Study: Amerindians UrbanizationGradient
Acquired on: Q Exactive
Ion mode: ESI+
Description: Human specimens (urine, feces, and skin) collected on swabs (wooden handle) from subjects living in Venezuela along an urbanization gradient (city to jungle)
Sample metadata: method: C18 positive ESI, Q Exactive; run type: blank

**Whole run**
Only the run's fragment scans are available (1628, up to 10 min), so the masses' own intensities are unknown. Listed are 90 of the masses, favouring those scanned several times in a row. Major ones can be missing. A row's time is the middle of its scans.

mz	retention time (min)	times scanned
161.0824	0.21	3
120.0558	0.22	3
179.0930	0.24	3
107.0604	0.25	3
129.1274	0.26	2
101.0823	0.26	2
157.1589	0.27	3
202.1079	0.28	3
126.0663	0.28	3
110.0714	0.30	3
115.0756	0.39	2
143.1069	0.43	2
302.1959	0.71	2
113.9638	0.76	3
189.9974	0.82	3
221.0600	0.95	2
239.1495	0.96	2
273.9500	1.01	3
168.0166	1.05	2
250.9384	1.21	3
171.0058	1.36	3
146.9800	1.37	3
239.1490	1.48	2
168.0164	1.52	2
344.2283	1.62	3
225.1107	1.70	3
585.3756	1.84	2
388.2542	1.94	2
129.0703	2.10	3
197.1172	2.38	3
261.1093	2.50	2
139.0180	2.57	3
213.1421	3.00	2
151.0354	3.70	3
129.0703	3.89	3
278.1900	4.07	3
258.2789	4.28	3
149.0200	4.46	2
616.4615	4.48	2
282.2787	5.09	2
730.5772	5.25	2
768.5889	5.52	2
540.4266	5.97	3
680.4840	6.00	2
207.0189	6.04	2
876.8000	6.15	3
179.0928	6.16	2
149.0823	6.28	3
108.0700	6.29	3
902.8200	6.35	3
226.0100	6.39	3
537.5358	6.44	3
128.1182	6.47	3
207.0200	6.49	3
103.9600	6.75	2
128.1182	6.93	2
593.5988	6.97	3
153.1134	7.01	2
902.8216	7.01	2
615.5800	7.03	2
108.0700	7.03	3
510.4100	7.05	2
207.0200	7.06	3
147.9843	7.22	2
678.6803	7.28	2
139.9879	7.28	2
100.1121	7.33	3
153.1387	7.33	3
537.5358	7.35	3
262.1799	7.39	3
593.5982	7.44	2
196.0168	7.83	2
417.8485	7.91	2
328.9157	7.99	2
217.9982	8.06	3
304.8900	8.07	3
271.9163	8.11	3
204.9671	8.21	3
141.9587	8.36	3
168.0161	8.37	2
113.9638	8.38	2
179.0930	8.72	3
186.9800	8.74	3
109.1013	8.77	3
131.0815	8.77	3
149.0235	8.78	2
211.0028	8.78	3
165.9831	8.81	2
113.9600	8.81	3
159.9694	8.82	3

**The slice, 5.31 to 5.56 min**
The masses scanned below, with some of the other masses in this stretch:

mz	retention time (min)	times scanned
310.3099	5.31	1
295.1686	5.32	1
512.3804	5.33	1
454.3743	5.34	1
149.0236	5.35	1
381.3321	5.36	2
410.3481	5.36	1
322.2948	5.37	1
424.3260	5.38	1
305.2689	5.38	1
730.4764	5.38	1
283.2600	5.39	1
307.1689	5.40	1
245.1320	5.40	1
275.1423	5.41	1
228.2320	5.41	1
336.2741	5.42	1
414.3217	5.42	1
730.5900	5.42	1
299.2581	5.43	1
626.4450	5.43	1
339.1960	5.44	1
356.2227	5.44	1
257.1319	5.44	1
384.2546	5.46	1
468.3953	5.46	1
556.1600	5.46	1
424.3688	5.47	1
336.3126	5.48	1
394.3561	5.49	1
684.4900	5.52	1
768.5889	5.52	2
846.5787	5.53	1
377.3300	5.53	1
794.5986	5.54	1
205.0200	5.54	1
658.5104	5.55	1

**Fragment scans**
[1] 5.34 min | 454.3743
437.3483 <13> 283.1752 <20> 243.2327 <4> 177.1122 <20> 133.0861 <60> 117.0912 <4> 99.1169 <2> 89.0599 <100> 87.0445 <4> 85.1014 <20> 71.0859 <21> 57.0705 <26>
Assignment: [M+NH4]+ of C23H48O7; a weak lead is CCCCCCCCCCCOCCOCCOCCOCCOCCOCCO or something close to it. Class: Organooxygen compounds.
Annotated peaks:
  57.0705 = C4H9+
  71.0859 = C5H11+
  85.1014 = C6H13+
  89.0599 = C4H9O2+
  133.0861 = C6H13O3+
  177.1122 = C8H17O4+
  283.1752 = C12H27O7+
  437.3483 = C23H49O7+ (loss of NH3)

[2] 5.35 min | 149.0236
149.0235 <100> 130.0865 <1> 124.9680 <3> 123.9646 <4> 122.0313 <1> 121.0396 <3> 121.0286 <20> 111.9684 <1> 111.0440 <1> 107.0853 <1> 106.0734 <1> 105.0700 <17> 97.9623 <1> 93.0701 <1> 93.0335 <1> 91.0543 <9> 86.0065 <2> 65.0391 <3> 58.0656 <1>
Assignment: The ion is C8H5O3+.

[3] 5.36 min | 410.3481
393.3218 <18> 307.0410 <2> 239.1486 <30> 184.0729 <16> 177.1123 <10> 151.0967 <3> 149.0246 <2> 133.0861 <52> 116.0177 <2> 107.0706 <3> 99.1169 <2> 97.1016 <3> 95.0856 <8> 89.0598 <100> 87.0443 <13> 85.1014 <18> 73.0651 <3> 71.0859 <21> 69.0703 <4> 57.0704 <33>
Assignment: [M+NH4]+ of C21H44O6; a weak lead is 2-[2-[2-[2-(2-undecoxyethoxy)ethoxy]ethoxy]ethoxy]ethanol, CCCCCCCCCCCOCCOCCOCCOCCOCCO or something close to it. Class: Organooxygen compounds.
Annotated peaks:
  57.0704 = C4H9+
  71.0859 = C5H11+
  85.1014 = C6H13+
  87.0443 = C4H7O2+
  95.0856 = C7H11+
  239.1486 = C10H23O6+
  393.3218 = C21H45O6+ (loss of NH3)

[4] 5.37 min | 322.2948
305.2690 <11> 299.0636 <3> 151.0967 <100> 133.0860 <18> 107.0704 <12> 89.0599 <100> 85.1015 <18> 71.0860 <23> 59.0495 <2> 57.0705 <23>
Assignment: [M+NH4]+ of C17H36O4; probably 2-[2-(2-undecoxyethoxy)ethoxy]ethanol, CCCCCCCCCCCOCCOCCOCCO or a near isomer. Class: Organooxygen compounds.
Annotated peaks:
  57.0705 = C4H9+
  71.0860 = C5H11+
  85.1015 = C6H13+
  107.0704 = C4H11O3+
  151.0967 = C6H15O4+
  305.2690 = C17H37O4+ (loss of NH3)

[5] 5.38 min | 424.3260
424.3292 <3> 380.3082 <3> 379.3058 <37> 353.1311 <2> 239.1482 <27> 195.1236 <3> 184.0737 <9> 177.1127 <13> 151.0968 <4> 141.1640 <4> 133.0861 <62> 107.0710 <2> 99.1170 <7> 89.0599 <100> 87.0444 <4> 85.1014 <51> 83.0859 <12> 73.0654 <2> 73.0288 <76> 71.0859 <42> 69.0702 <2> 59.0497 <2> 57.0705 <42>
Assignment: Likely formula C21H42O7 ([M+NH4]+, ion C21H46NO7+). Class: Carboxylic acids and derivatives.
Candidates for C21H42O7 [M+NH4]+, with the chance of each:
  CCCCCCCCCCOCCOCCOCCOCCOCCOC=O (in silico): 17%
  other: 83%
Annotated peaks:
  57.0705 = C4H9+
  71.0859 = C5H11+
  73.0288 = C3H5O2+
  83.0859 = C6H11+
  85.1014 = C6H13+
  89.0599 = C4H9O2+
  99.1170 = C7H15+
  133.0861 = C6H13O3+
  151.0968 = C6H15O4+
  177.1127 = C8H17O4+
  239.1482 = C10H23O6+
  379.3058 = C20H43O6+ (loss of CH3NO)
  424.3292 = C21H46NO7+ (precursor)

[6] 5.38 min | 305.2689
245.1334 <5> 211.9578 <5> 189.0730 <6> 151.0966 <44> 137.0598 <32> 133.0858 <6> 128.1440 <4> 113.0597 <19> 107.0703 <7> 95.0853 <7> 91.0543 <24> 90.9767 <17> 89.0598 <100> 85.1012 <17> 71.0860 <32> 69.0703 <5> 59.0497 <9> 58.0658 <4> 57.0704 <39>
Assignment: Elutes with scan 4, and the two masses fit one molecule, C17H36O4, as [M+NH4]+ there and [M+H]+ here. [M+H]+ of C17H36O4; a weak lead is 2-[2-(2-undecoxyethoxy)ethoxy]ethanol, CCCCCCCCCCCOCCOCCOCCO or something close to it. Class: Organooxygen compounds.
Annotated peaks:
  57.0704 = C4H9+
  59.0497 = C3H7O+
  69.0703 = C5H9+
  71.0860 = C5H11+
  85.1012 = C6H13+
  91.0543 = C7H7+
  95.0853 = C7H11+
  107.0703 = C4H11O3+
  113.0597 = C6H9O2+
  151.0966 = C6H15O4+

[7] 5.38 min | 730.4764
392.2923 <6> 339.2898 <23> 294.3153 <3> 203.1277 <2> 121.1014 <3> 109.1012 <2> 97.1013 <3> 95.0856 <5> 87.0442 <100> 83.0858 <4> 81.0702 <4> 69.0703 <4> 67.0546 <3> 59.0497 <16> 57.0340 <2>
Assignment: Small ions: 87.0442 C4H7O2+, 59.0497 C3H7O+. Ranked ion formulas (unconfirmed): C38H68NO12+ 0.17.

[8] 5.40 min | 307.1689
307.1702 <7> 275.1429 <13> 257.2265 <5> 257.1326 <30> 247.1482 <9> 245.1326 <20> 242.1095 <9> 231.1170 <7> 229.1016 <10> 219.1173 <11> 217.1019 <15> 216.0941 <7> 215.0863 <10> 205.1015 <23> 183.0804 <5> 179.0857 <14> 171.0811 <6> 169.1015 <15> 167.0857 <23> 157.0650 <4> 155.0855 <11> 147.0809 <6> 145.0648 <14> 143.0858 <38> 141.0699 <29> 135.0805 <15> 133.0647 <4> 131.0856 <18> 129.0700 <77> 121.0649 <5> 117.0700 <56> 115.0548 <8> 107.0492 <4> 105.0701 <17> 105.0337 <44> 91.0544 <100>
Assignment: Likely formula C21H22O2 ([M+H]+, ion C21H23O2+).
Annotated peaks:
  91.0544 = C7H7+
  105.0337 = C7H5O+
  105.0701 = C8H9+
  107.0492 = C7H7O+
  115.0548 = C9H7+
  117.0700 = C9H9+
  121.0649 = C8H9O+
  129.0700 = C10H9+
  131.0856 = C10H11+
  133.0647 = C9H9O+
  135.0805 = C9H11O+
  141.0699 = C11H9+
  143.0858 = C11H11+
  145.0648 = C10H9O+
  147.0809 = C10H11O+
  155.0855 = C12H11+
  157.0650 = C11H9O+
  167.0857 = C13H11+
  169.1015 = C13H13+
  171.0811 = C12H11O+
  179.0857 = C14H11+
  183.0804 = C13H11O+
  205.1015 = C16H13+
  217.1019 = C17H13+ (loss of C4H10O2)
  219.1173 = C17H15+ (loss of C4H8O2)
  229.1016 = C18H13+
  231.1170 = C18H15+ (loss of C3H8O2)
  245.1326 = C19H17+ (loss of C2H6O2)
  247.1482 = C19H19+ (loss of C2H4O2)
  257.1326 = C20H17+
  275.1429 = C20H19O+ (loss of CH4O)
  307.1702 = C21H23O2+ (precursor)

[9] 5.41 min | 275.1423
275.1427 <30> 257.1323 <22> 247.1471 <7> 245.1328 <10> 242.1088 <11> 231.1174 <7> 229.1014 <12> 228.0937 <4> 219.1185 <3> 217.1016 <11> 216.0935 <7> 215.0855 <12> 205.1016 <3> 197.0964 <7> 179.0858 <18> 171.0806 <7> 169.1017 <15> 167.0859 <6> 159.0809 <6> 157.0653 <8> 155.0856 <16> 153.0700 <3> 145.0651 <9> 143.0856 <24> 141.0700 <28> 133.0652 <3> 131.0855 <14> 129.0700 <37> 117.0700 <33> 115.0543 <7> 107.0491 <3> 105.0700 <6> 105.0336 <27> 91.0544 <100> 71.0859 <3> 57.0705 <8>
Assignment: Likely formula C20H18O ([M+H]+, ion C20H19O+).
Annotated peaks:
  57.0705 = C4H9+
  91.0544 = C7H7+
  105.0336 = C7H5O+
  105.0700 = C8H9+
  115.0543 = C9H7+
  117.0700 = C9H9+
  129.0700 = C10H9+
  131.0855 = C10H11+
  141.0700 = C11H9+
  143.0856 = C11H11+
  145.0651 = C10H9O+
  155.0856 = C12H11+
  157.0653 = C11H9O+
  159.0809 = C11H11O+
  167.0859 = C13H11+
  169.1017 = C13H13+
  171.0806 = C12H11O+
  179.0858 = C14H11+ (loss of C6H8O)
  197.0964 = C14H13O+ (loss of C6H6)
  215.0855 = C17H11+ (loss of C3H8O)
  217.1016 = C17H13+ (loss of C3H6O)
  229.1014 = C18H13+ (loss of C2H6O)
  231.1174 = C18H15+ (loss of C2H4O)
  242.1088 = C19H14+•
  245.1328 = C19H17+ (loss of CH2O)
  247.1471 = C19H19+ (loss of CO)
  257.1323 = C20H17+ (loss of H2O)
  275.1427 = C20H19O+ (precursor)

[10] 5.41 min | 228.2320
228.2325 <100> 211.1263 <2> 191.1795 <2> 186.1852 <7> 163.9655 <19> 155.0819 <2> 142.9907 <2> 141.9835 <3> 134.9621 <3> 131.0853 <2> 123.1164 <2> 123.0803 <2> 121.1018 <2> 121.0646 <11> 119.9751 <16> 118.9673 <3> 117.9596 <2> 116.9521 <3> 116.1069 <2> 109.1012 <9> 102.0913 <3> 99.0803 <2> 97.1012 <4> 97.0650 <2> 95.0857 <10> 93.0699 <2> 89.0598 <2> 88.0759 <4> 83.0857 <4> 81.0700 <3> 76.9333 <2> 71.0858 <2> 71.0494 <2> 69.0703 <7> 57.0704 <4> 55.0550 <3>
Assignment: Ion formula probably C14H30NO+.
Annotated peaks:
  55.0550 = C4H7+
  57.0704 = C4H9+
  69.0703 = C5H9+
  71.0494 = C4H7O+
  71.0858 = C5H11+
  81.0700 = C6H9+
  83.0857 = C6H11+
  88.0759 = C4H10NO+
  93.0699 = C7H9+
  95.0857 = C7H11+
  97.0650 = C6H9O+
  97.1012 = C7H13+
  99.0803 = C6H11O+
  102.0913 = C5H12NO+
  109.1012 = C8H13+
  116.1069 = C6H14NO+
  121.1018 = C9H13+
  123.1164 = C9H15+
  186.1852 = C11H24NO+ (loss of C3H6)
  228.2325 = C14H30NO+ (precursor)

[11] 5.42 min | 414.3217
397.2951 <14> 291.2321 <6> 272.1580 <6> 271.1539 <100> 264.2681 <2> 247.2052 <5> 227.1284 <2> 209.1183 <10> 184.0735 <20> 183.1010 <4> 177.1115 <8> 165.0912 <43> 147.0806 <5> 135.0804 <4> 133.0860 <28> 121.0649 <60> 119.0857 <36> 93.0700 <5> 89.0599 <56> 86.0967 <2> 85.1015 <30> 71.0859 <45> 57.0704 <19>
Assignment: Likely formula C23H40O5 ([M+NH4]+, ion C23H44NO5+).
Annotated peaks:
  57.0704 = C4H9+
  71.0859 = C5H11+
  85.1015 = C6H13+
  93.0700 = C7H9+
  119.0857 = C9H11+
  121.0649 = C8H9O+
  135.0804 = C9H11O+
  147.0806 = C10H11O+
  165.0912 = C10H13O2+
  209.1183 = C12H17O3+
  271.1539 = C14H23O5+
  397.2951 = C23H41O5+ (loss of NH3)

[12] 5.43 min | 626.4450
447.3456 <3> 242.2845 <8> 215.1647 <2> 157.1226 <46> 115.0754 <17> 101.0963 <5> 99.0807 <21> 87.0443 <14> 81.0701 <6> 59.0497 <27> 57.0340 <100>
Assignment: Likely formula C31H60O11 ([M+NH4]+, ion C31H64NO11+).
Annotated peaks:
  57.0340 = C3H5O+
  59.0497 = C3H7O+
  81.0701 = C6H9+
  87.0443 = C4H7O2+
  99.0807 = C6H11O+
  101.0963 = C6H13O+
  115.0754 = C6H11O2+
  157.1226 = C9H17O2+
  242.2845 = C16H36N+

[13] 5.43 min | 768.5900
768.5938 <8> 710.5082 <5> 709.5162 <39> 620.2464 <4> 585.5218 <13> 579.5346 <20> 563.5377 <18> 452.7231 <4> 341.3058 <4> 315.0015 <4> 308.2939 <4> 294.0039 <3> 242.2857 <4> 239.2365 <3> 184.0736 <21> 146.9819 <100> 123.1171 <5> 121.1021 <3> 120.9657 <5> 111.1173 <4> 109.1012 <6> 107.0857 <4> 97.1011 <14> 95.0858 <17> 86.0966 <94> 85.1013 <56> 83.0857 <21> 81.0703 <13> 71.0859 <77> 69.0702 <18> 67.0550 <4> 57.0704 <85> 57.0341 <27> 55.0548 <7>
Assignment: Ion formula probably C42H84NNaO7P+. Class: Glycerophospholipids.
Annotated peaks:
  55.0548 = C4H7+
  57.0341 = C3H5O+
  57.0704 = C4H9+
  67.0550 = C5H7+
  69.0702 = C5H9+
  71.0859 = C5H11+
  81.0703 = C6H9+
  83.0857 = C6H11+
  85.1013 = C6H13+
  86.0966 = C5H12N+
  95.0858 = C7H11+
  97.1011 = C7H13+
  109.1012 = C8H13+
  111.1173 = C8H15+
  123.1171 = C9H15+
  146.9819 = C2H5NaO4P+
  242.2857 = C16H36N+
  709.5162 = C39H75NaO7P+ (loss of C3H9N)
  710.5082 = C38H74NNaO7P+ (loss of C4H10)
  768.5938 = C42H84NNaO7P+ (precursor)

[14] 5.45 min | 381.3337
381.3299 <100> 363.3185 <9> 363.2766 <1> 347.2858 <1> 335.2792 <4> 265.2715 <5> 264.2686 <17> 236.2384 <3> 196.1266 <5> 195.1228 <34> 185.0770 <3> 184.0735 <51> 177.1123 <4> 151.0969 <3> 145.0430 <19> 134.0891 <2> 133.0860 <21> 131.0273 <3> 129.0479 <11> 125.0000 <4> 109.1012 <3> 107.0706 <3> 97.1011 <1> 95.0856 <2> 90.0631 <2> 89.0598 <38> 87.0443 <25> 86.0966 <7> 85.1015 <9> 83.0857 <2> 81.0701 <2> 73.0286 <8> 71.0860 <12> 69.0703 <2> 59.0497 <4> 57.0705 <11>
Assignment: Small ions: 109.1012 C8H13+, 107.0706 C4H11O3+, 89.0598 C4H9O2+, 87.0443 C4H7O2+, 86.0966 C5H12N+, 85.1015 C6H13+, 73.0286 C3H5O2+, 71.0860 C5H11+, 59.0497 C3H7O+, 57.0705 C4H9+.

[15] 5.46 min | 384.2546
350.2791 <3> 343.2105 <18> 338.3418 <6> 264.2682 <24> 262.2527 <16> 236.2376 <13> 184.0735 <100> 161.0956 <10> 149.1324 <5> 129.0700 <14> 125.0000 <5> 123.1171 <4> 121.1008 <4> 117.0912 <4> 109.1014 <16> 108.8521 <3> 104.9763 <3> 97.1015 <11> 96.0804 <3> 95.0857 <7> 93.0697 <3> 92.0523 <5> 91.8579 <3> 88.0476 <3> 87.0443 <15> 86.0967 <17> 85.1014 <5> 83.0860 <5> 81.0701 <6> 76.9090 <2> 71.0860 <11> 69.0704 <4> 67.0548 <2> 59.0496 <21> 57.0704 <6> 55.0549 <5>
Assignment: Small ions: 129.0700 C10H9+, 109.1014 C8H13+, 97.1015 C7H13+, 95.0857 C7H11+, 87.0443 C4H7O2+, 86.0967 C5H12N+, 85.1014 C6H13+, 83.0860 C6H11+, 81.0701 C6H9+, 71.0860 C5H11+, 59.0496 C3H7O+, 57.0704 C4H9+.

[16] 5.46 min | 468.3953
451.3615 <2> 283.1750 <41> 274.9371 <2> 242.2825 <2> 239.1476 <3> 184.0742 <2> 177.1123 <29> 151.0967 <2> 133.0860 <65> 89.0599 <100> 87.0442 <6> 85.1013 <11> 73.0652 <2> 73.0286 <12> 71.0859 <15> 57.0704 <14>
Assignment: Small ions: 89.0599 C4H9O2+, 87.0442 C4H7O2+, 85.1013 C6H13+, 73.0286 C3H5O2+, 71.0859 C5H11+, 57.0704 C4H9+.

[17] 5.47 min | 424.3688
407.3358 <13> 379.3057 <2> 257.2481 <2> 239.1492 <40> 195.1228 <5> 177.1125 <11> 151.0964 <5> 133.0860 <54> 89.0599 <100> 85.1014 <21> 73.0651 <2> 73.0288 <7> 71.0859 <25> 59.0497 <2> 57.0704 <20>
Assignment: Small ions: 89.0599 C4H9O2+, 85.1014 C6H13+, 73.0288 C3H5O2+, 71.0859 C5H11+, 57.0704 C4H9+.

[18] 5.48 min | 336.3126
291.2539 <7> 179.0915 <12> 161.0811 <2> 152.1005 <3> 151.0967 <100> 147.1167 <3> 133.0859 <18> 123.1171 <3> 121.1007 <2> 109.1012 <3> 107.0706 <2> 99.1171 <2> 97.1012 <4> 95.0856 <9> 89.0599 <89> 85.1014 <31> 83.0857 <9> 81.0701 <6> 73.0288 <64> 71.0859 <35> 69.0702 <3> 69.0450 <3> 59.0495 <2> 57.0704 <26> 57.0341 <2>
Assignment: [M+NH4]+ of C18H38O4; probably Triethylene Glycol Monododecyl Ether, CCCCCCCCCCCCOCCOCCOCCO or a near isomer. Class: Organooxygen compounds.
Annotated peaks:
  57.0704 = C4H9+
  71.0859 = C5H11+
  73.0288 = C3H5O2+
  81.0701 = C6H9+
  83.0857 = C6H11+
  85.1014 = C6H13+
  95.0856 = C7H11+
  151.0967 = C6H15O4+
  291.2539 = C16H35O4+ (loss of C2H7N)

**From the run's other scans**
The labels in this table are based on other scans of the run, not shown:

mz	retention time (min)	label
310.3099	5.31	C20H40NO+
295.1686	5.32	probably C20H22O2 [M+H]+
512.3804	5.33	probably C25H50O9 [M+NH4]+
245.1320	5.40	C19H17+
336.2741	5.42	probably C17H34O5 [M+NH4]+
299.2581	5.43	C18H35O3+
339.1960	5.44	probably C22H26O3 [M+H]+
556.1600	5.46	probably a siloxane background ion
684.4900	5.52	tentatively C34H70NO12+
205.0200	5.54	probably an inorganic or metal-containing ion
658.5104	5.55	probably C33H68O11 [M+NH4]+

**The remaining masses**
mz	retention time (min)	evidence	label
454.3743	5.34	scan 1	tentatively CCCCCCCCCCCOCCOCCOCCOCCOCCOCCO or an isomer, C23H48O7 [M+NH4]+, usually a lab contaminant
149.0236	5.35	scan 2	probably C8H5O3+
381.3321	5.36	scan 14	unknown
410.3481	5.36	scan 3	tentatively 2-[2-[2-[2-(2-undecoxyethoxy)ethoxy]ethoxy]ethoxy]ethanol or an isomer, C21H44O6 [M+NH4]+, usually a lab contaminant
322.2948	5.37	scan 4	likely 2-[2-(2-undecoxyethoxy)ethoxy]ethanol or an isomer, C17H36O4 [M+NH4]+, usually a lab contaminant
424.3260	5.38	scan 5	probably C21H42O7 [M+NH4]+
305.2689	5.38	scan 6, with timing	probably [M+H]+ of the molecule that gives 322.2948 (likely 2-[2-(2-undecoxyethoxy)ethoxy]ethanol or an isomer), usually a lab contaminant
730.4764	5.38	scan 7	unknown
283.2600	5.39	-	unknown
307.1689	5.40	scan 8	probably C21H22O2 [M+H]+
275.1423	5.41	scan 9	probably C20H18O [M+H]+
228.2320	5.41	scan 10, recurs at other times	tentatively C14H30NO+ (perhaps background, or a peak's tail)
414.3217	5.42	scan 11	probably C23H40O5 [M+NH4]+
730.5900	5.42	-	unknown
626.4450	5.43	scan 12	probably C31H60O11 [M+NH4]+
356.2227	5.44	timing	probably [M+NH4]+ of the molecule that gives 339.1960 (C22H26O3)
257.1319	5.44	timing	probably [M+H-H2O]+ of the molecule that gives 275.1423 (C20H18O)
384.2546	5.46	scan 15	unknown
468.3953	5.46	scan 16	unknown
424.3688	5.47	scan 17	unknown
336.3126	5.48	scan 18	likely Triethylene Glycol Monododecyl Ether or an isomer, C18H38O4 [M+NH4]+, usually a lab contaminant
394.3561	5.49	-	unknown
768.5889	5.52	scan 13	tentatively C42H84NNaO7P+
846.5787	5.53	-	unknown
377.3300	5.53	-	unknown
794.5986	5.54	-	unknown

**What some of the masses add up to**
- At 5.37 min, 2 masses probably come from one molecule, likely 2-[2-(2-undecoxyethoxy)ethoxy]ethanol or an isomer (C17H36O4), usually a lab contaminant: 322.2948 [M+NH4]+ and 305.2689 [M+H]+.
- At 5.41 min, 2 masses probably come from one molecule, C20H18O: 275.1423 [M+H]+ and 257.1319 [M+H-H2O]+.
- At 5.44 min, 2 masses probably come from one molecule, C22H26O3: 339.1960 [M+H]+ and 356.2227 [M+NH4]+.